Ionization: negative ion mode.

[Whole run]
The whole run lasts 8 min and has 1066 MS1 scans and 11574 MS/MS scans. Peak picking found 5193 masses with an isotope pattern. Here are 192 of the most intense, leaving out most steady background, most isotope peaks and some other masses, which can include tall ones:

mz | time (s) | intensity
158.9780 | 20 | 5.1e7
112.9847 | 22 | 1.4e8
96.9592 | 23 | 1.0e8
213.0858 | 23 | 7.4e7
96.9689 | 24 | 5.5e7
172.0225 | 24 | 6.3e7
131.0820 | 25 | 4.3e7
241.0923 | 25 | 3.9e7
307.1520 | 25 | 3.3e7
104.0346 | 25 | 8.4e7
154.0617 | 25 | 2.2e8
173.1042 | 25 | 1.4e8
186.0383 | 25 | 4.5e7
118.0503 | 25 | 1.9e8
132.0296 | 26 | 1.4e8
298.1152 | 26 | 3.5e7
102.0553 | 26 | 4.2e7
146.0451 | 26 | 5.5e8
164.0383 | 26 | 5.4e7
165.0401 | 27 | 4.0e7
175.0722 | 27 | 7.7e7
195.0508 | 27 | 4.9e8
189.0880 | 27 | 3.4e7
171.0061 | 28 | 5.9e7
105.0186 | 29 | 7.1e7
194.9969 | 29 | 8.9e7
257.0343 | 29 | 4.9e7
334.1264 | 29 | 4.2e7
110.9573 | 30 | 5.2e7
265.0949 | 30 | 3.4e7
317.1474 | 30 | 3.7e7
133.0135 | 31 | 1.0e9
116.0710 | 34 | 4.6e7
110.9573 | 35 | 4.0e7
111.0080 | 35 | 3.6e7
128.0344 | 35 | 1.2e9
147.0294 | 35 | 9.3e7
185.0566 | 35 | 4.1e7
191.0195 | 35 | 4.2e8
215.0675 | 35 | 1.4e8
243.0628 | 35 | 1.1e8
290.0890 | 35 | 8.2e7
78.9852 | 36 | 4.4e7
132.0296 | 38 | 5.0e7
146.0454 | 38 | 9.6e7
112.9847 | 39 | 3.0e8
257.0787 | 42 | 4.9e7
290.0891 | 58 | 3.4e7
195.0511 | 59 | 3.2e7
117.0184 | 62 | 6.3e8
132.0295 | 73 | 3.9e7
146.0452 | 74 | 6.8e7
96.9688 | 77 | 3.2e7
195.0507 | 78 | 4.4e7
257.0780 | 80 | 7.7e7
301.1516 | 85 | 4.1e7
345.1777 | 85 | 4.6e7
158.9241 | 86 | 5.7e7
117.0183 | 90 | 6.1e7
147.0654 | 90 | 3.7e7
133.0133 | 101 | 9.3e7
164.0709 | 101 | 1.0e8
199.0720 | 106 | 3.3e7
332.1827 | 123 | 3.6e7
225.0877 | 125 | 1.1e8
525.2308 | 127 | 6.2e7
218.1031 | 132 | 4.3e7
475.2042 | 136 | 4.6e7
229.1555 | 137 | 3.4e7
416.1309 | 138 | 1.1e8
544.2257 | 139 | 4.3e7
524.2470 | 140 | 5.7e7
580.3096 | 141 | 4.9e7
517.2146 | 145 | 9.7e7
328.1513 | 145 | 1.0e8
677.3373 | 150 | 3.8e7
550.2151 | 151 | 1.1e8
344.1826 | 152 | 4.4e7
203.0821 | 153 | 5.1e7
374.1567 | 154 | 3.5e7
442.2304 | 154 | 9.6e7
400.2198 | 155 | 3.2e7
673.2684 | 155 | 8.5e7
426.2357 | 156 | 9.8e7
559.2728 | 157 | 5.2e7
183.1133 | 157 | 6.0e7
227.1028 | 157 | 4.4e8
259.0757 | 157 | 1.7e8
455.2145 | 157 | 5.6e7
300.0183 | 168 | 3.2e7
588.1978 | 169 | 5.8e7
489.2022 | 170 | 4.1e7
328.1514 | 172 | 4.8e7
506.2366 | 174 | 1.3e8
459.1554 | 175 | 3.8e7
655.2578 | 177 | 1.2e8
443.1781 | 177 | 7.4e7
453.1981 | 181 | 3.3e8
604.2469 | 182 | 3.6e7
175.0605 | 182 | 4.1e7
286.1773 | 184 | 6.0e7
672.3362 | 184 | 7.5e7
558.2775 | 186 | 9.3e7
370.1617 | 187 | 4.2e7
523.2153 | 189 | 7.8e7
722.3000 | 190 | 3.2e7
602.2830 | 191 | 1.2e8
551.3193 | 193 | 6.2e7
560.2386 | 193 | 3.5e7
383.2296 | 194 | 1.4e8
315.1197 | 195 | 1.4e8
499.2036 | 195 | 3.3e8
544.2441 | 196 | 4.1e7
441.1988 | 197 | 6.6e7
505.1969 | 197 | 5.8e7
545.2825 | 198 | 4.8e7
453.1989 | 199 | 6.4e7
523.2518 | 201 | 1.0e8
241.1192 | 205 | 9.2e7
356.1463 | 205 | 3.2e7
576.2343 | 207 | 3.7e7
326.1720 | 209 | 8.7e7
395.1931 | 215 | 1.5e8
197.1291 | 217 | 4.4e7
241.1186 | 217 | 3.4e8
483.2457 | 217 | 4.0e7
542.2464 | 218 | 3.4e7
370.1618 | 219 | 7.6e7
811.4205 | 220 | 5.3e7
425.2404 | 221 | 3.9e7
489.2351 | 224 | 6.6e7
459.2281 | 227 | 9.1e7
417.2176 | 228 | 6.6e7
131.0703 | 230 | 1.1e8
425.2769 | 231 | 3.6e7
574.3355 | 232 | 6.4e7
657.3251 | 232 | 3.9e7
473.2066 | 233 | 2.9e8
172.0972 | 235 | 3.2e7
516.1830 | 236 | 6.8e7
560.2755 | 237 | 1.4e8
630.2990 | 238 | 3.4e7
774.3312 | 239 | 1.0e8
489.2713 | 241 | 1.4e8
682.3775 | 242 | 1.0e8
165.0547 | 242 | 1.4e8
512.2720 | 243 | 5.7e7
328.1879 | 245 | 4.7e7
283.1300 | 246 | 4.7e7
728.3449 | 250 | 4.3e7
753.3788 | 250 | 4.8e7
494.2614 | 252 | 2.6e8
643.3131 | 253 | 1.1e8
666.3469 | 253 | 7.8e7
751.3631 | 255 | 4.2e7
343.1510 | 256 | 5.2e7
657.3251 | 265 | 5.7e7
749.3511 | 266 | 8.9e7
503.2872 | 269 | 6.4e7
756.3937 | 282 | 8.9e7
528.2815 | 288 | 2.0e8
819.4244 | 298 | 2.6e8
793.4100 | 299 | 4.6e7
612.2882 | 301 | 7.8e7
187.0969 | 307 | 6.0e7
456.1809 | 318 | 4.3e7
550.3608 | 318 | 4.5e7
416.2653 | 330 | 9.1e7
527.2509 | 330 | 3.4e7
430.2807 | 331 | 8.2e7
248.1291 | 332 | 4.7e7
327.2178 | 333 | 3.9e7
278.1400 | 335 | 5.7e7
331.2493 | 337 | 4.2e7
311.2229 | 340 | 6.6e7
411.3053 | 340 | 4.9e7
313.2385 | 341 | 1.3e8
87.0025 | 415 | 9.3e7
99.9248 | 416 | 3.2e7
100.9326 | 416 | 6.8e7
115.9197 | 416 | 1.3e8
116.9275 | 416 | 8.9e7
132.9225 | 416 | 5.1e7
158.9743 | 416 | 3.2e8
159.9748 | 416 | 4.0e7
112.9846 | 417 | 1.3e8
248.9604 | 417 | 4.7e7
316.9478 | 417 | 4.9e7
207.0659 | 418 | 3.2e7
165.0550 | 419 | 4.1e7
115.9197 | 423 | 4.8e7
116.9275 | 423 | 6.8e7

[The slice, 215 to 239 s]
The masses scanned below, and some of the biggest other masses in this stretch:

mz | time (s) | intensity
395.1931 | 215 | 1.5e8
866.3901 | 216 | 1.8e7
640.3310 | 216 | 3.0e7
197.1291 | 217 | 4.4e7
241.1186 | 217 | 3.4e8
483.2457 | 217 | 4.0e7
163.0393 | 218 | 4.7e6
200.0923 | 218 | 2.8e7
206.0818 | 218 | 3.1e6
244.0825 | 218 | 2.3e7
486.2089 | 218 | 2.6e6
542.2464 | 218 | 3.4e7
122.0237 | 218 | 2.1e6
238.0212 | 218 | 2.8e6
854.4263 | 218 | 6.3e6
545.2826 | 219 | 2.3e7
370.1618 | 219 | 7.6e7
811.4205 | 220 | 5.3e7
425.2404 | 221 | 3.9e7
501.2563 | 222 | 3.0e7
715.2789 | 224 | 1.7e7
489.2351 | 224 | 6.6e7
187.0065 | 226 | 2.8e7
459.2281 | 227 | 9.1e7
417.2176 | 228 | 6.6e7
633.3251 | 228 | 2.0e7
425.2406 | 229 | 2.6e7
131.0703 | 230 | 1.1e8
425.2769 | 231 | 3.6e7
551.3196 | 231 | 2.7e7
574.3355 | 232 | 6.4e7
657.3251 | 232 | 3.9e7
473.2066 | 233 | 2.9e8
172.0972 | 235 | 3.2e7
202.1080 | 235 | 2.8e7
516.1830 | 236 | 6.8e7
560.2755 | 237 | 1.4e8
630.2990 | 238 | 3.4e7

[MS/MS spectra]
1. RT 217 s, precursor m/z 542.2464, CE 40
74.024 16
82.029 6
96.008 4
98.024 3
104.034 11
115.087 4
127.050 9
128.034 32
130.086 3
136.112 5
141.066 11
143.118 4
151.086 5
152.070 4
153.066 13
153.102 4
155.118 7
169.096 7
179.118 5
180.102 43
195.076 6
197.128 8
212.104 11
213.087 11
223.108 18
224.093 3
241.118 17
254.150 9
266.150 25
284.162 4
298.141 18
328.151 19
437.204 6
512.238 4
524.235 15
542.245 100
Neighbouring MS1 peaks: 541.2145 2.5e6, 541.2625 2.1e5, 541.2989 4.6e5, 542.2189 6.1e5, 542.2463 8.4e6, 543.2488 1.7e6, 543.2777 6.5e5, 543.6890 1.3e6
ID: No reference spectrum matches. No formula scored well. Precursor loses H2O to 524.235. Small ions: 136.112 C9H14N-, 128.034 C5H6NO3-, 115.087 C5H11N2O-, 104.034 C3H6NO3-, 98.024 C4H4NO2-, 74.024 C2H4NO2-.

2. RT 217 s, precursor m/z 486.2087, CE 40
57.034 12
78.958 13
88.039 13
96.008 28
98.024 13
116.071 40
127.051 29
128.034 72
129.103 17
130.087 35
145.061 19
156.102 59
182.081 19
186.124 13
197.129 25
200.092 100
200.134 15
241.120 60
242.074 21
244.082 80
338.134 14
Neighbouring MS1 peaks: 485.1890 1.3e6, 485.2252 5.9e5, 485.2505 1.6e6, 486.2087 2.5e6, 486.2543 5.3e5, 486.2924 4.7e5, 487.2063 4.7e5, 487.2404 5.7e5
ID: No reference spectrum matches. No formula scored well. Small ions: 128.034 C5H6NO3-, 116.071 C5H10NO2-, 98.024 C4H4NO2-, 96.008 C4H2NO2-, 88.039 C3H6NO2-, 57.034 C3H5O-.

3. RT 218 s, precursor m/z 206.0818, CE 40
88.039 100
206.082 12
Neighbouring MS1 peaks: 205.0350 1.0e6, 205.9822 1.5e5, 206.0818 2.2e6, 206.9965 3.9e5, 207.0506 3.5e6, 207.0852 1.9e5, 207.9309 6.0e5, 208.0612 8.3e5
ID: C11H12NO3-; most likely C11H13NO3 as [M-H]-. No structure assigned. Confidence 0.88.
Assigned peaks: 88.039 C3H6NO2- | 206.082 precursor
Possible structures for C11H13NO3 [M-H]- (probability): phenylacetyl-beta-alanine, O=C(O)CCNC(=O)Cc1ccccc1: 0.08 | phenylacetylalanine, CC(NC(=O)Cc1ccccc1)C(=O)O: 0.04 | not listed: 0.88

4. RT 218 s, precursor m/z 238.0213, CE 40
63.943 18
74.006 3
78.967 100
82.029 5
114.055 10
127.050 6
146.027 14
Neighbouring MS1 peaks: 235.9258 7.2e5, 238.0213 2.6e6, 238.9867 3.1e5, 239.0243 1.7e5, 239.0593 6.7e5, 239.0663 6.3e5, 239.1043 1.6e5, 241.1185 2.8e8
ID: C7H12NO4S2-; most likely C7H13NO4S2 as [M-H]-. No structure assigned. Confidence 0.97. Likely class: Carboxylic acids and derivatives.
Assigned peaks: 78.967 CH3S2- | 82.029 C4H4NO- | 114.055 C5H8NO2- | 146.027 C5H8NO2S-
Possible structures for C7H13NO4S2 [M-H]- (probability): CSSCC(NC(=O)C(C)O)C(=O)O (in silico): 0.08 | CSSCC(NC(C)C(=O)O)C(=O)O (in silico): 0.07 | not listed: 0.85

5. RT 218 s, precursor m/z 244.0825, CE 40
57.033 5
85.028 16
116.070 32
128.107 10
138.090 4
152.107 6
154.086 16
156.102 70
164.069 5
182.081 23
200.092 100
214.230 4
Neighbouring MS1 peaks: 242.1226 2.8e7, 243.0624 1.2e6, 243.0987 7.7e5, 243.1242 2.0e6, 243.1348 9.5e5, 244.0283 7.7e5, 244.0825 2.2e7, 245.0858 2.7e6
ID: Composition C10H14NO6-; not identified further. Confidence 0.99. Likely class: Carboxylic acids and derivatives.
Assigned peaks: 57.033 C3H5O- | 85.028 C4H5O2- | 116.070 C5H10NO2- | 128.107 C7H14NO- | 154.086 C8H12NO2- | 156.102 C8H14NO2- | 164.069 C9H10NO2- | 182.081 C9H12NO3- | 200.092 C9H14NO4-

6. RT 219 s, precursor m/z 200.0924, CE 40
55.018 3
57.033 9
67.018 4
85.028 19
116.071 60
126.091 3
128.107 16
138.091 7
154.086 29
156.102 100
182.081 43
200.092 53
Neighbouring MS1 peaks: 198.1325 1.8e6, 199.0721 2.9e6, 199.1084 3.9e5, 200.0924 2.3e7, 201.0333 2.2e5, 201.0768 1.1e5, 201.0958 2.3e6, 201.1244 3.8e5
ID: Appears at about the same time as scan 5, which has this ion among its fragments, so it may be a piece broken off in the ion source. Without that clue: Composition C9H14NO4-; not identified further. Confidence 1.00. Likely class: Carboxylic acids and derivatives.
Assigned peaks: 57.033 C3H5O- | 85.028 C4H5O2- | 116.071 C5H10NO2- | 128.107 C7H14NO- | 138.091 C8H12NO- | 154.086 C8H12NO2- | 156.102 C8H14NO2- | 182.081 C9H12NO3- | 200.092 precursor

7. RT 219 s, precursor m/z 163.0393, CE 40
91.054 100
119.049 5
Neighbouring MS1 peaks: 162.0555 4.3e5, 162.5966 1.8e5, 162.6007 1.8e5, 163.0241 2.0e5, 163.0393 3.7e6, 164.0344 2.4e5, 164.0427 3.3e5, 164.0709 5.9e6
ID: Likely Phenylpyruvic acid, O=C(O)C(=O)Cc1ccccc1 (C9H8O3, [M-H]-). Confidence 0.73.
Assigned peaks: 91.054 C7H7- from *Cc1ccccc1 | 119.049 C8H7O-
Possible structures for C9H8O3 [M-H]- (probability): Phenylpyruvic acid, O=C(O)C(=O)Cc1ccccc1: 0.73 | not listed: 0.27

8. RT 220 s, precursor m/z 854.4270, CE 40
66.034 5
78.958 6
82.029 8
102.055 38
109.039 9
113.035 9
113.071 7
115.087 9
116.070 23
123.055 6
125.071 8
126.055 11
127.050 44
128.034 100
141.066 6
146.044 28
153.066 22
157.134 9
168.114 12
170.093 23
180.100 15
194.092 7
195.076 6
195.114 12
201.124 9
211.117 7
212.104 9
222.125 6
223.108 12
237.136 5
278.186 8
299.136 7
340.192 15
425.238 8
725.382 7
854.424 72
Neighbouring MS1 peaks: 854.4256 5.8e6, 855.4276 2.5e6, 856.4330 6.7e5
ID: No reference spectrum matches. No formula scored well. Small ions: 128.034 C5H6NO3-, 116.070 C5H10NO2-, 115.087 C5H11N2O-, 102.055 C4H8NO2-.

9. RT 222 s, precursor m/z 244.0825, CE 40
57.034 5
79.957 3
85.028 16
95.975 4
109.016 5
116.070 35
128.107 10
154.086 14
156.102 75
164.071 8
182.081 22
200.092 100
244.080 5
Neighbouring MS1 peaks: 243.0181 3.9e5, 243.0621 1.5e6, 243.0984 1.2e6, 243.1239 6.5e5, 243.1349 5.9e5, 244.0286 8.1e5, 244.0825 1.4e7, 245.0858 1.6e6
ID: Composition C10H14NO6-; not identified further. Confidence 0.99. Likely class: Carboxylic acids and derivatives.
Assigned peaks: 57.034 C3H5O- | 85.028 C4H5O2- | 116.070 C5H10NO2- | 128.107 C7H14NO- | 154.086 C8H12NO2- | 156.102 C8H14NO2- | 164.071 C9H10NO2- | 182.081 C9H12NO3- | 200.092 C9H14NO4- | 244.080 precursor

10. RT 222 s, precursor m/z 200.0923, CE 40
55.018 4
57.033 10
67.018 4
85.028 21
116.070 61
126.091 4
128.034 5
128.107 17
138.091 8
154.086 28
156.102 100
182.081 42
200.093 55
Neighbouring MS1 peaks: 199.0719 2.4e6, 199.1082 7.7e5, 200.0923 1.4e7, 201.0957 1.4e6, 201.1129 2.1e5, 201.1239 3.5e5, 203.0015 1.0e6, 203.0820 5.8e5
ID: Appears at about the same time as scan 5, which has this ion among its fragments, so it may be a piece formed before the scan. Going by this scan only: Composition C9H14NO4-; not identified further. Confidence 1.00. Likely class: Carboxylic acids and derivatives.
Assigned peaks: 57.033 C3H5O- | 67.018 C4H3O- | 85.028 C4H5O2- | 116.070 C5H10NO2- | 126.091 C7H12NO- | 128.034 C5H6NO3- | 128.107 C7H14NO- | 138.091 C8H12NO- | 154.086 C8H12NO2- | 156.102 C8H14NO2- | 182.081 C9H12NO3- | 200.093 precursor

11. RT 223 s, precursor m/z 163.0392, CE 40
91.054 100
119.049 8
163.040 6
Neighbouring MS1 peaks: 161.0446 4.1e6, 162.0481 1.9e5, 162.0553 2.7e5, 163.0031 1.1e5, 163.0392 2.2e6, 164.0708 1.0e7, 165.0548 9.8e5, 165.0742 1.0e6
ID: Composition C9H7O3-; not identified further. May be an in-source fragment. Confidence 0.92.
Assigned peaks: 91.054 C7H7- | 119.049 C8H7O- | 163.040 precursor

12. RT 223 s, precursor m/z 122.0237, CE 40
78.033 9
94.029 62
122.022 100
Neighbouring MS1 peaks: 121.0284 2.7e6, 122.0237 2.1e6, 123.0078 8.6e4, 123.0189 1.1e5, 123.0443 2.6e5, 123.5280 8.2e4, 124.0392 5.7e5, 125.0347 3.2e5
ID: C6H4NO2-; most likely C6H5NO2 as [M-H]-. No structure assigned. Confidence 0.99.
Assigned peaks: 78.033 C5H4N- | 94.029 C5H4NO- | 122.022 precursor
Possible structures for C6H5NO2 [M-H]- (probability): Isonicotinic acid, O=C(O)c1ccncc1: 0.24 | nicotinic acid, O=C(O)c1cccnc1: 0.10 | 1,4-dihydrofuro[3,4-b]pyrrol-6-one, O=C1OCc2cc[nH]c21: 0.10 | 2-hydroxy-4-iminocyclohexa-2,5-dien-1-one, N=C1C=CC(=O)C(O)=C1: 0.06 | 1H-pyrrole-2,5-dicarbaldehyde, O=Cc1ccc(C=O)[nH]1: 0.05 | not listed: 0.45

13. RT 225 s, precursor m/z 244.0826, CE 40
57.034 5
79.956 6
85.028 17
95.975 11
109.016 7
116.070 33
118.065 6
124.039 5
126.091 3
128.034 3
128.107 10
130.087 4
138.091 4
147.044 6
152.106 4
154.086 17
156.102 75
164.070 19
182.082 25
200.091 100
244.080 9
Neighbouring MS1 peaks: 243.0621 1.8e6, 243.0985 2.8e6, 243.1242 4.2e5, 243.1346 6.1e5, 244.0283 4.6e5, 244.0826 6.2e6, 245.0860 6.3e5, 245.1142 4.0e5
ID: Composition C10H14NO6-; not identified further. Confidence 0.99. Likely class: Carboxylic acids and derivatives.
Assigned peaks: 57.034 C3H5O- | 85.028 C4H5O2- | 116.070 C5H10NO2- | 118.065 C8H8N- | 124.039 C6H6NO2- | 128.107 C7H14NO- | 147.044 C9H7O2- | 154.086 C8H12NO2- | 156.102 C8H14NO2- | 164.070 C9H10NO2- | 182.082 C9H12NO3- | 200.091 C9H14NO4- | 244.080 precursor

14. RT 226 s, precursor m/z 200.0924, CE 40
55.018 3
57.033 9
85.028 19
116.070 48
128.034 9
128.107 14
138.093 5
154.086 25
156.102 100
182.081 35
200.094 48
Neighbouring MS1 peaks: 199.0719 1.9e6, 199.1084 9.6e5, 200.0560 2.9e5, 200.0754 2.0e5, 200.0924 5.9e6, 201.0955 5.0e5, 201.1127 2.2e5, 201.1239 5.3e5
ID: Comes out with scan 5, which has this ion among its fragments, so it may be a piece formed before the scan. Without that clue: Composition C9H14NO4-; not identified further. Confidence 1.00. Likely class: Carboxylic acids and derivatives.
Assigned peaks: 57.033 C3H5O- | 85.028 C4H5O2- | 116.070 C5H10NO2- | 128.034 C5H6NO3- | 128.107 C7H14NO- | 138.093 C8H12NO- | 154.086 C8H12NO2- | 156.102 C8H14NO2- | 182.081 C9H12NO3-

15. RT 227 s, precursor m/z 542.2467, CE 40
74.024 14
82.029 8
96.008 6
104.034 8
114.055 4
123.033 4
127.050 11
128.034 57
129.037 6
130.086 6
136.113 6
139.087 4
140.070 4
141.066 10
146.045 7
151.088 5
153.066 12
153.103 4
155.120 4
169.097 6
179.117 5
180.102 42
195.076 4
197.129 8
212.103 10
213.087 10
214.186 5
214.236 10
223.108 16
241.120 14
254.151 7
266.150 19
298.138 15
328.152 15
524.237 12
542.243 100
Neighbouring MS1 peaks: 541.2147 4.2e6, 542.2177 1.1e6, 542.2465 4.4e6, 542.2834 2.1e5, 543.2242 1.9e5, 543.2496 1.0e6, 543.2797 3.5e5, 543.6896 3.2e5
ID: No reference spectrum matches. No formula scored well. Small ions: 136.113 C9H14N-, 128.034 C5H6NO3-, 114.055 C5H8NO2-, 104.034 C3H6NO3-, 82.029 C4H4NO-, 74.024 C2H4NO2-.

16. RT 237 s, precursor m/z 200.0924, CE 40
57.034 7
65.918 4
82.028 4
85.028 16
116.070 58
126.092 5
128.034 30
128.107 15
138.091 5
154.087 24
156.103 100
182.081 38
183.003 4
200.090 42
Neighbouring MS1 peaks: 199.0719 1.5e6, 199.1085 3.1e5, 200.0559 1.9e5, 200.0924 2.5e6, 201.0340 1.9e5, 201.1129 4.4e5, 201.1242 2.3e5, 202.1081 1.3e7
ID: This mass peaks at the same time as that of scan 5, whose fragments include this mass, so it may be a piece formed before the scan. Without that clue: Composition C9H14NO4-; not identified further. Confidence 1.00. Likely class: Carboxylic acids and derivatives.
Assigned peaks: 57.034 C3H5O- | 85.028 C4H5O2- | 116.070 C5H10NO2- | 126.092 C7H12NO- | 128.034 C5H6NO3- | 128.107 C7H14NO- | 138.091 C8H12NO- | 154.087 C8H12NO2- | 156.103 C8H14NO2- | 182.081 C9H12NO3- | 200.090 precursor

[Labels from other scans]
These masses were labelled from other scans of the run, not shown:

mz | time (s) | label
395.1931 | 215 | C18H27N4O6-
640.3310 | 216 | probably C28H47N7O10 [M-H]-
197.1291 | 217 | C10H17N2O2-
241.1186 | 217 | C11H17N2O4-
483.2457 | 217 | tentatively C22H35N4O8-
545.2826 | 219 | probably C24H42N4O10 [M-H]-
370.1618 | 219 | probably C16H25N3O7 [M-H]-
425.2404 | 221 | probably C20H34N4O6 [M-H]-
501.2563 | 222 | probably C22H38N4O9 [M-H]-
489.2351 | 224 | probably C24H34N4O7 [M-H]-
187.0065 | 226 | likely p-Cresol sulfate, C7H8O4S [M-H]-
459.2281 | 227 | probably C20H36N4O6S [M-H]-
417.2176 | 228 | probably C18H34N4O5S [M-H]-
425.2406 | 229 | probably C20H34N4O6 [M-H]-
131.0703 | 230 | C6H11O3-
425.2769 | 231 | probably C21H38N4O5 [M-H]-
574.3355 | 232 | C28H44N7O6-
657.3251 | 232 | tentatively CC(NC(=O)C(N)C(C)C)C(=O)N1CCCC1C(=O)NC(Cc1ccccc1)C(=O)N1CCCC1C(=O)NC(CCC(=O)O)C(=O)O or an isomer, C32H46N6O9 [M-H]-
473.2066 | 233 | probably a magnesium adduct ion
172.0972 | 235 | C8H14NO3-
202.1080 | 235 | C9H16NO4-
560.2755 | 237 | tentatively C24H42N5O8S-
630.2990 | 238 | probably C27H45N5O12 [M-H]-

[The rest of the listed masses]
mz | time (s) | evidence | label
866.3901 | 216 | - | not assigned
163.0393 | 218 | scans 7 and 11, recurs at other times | likely Phenylpyruvic acid, C9H8O3 [M-H]- (perhaps background, or a peak's tail)
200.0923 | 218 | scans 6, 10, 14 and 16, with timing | C9H14NO4-, probably an in-source fragment of the molecule that gives 244.0825 (C10H14NO6-)
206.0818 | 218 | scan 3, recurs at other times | probably C11H13NO3 [M-H]- (perhaps background, or a peak's tail)
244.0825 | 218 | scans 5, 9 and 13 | C10H14NO6-
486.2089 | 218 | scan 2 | not assigned
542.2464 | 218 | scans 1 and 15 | not assigned
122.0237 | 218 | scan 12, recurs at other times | probably C6H5NO2 [M-H]- (perhaps background, or a peak's tail)
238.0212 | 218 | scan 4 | probably C7H13NO4S2 [M-H]-
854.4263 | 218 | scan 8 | not assigned
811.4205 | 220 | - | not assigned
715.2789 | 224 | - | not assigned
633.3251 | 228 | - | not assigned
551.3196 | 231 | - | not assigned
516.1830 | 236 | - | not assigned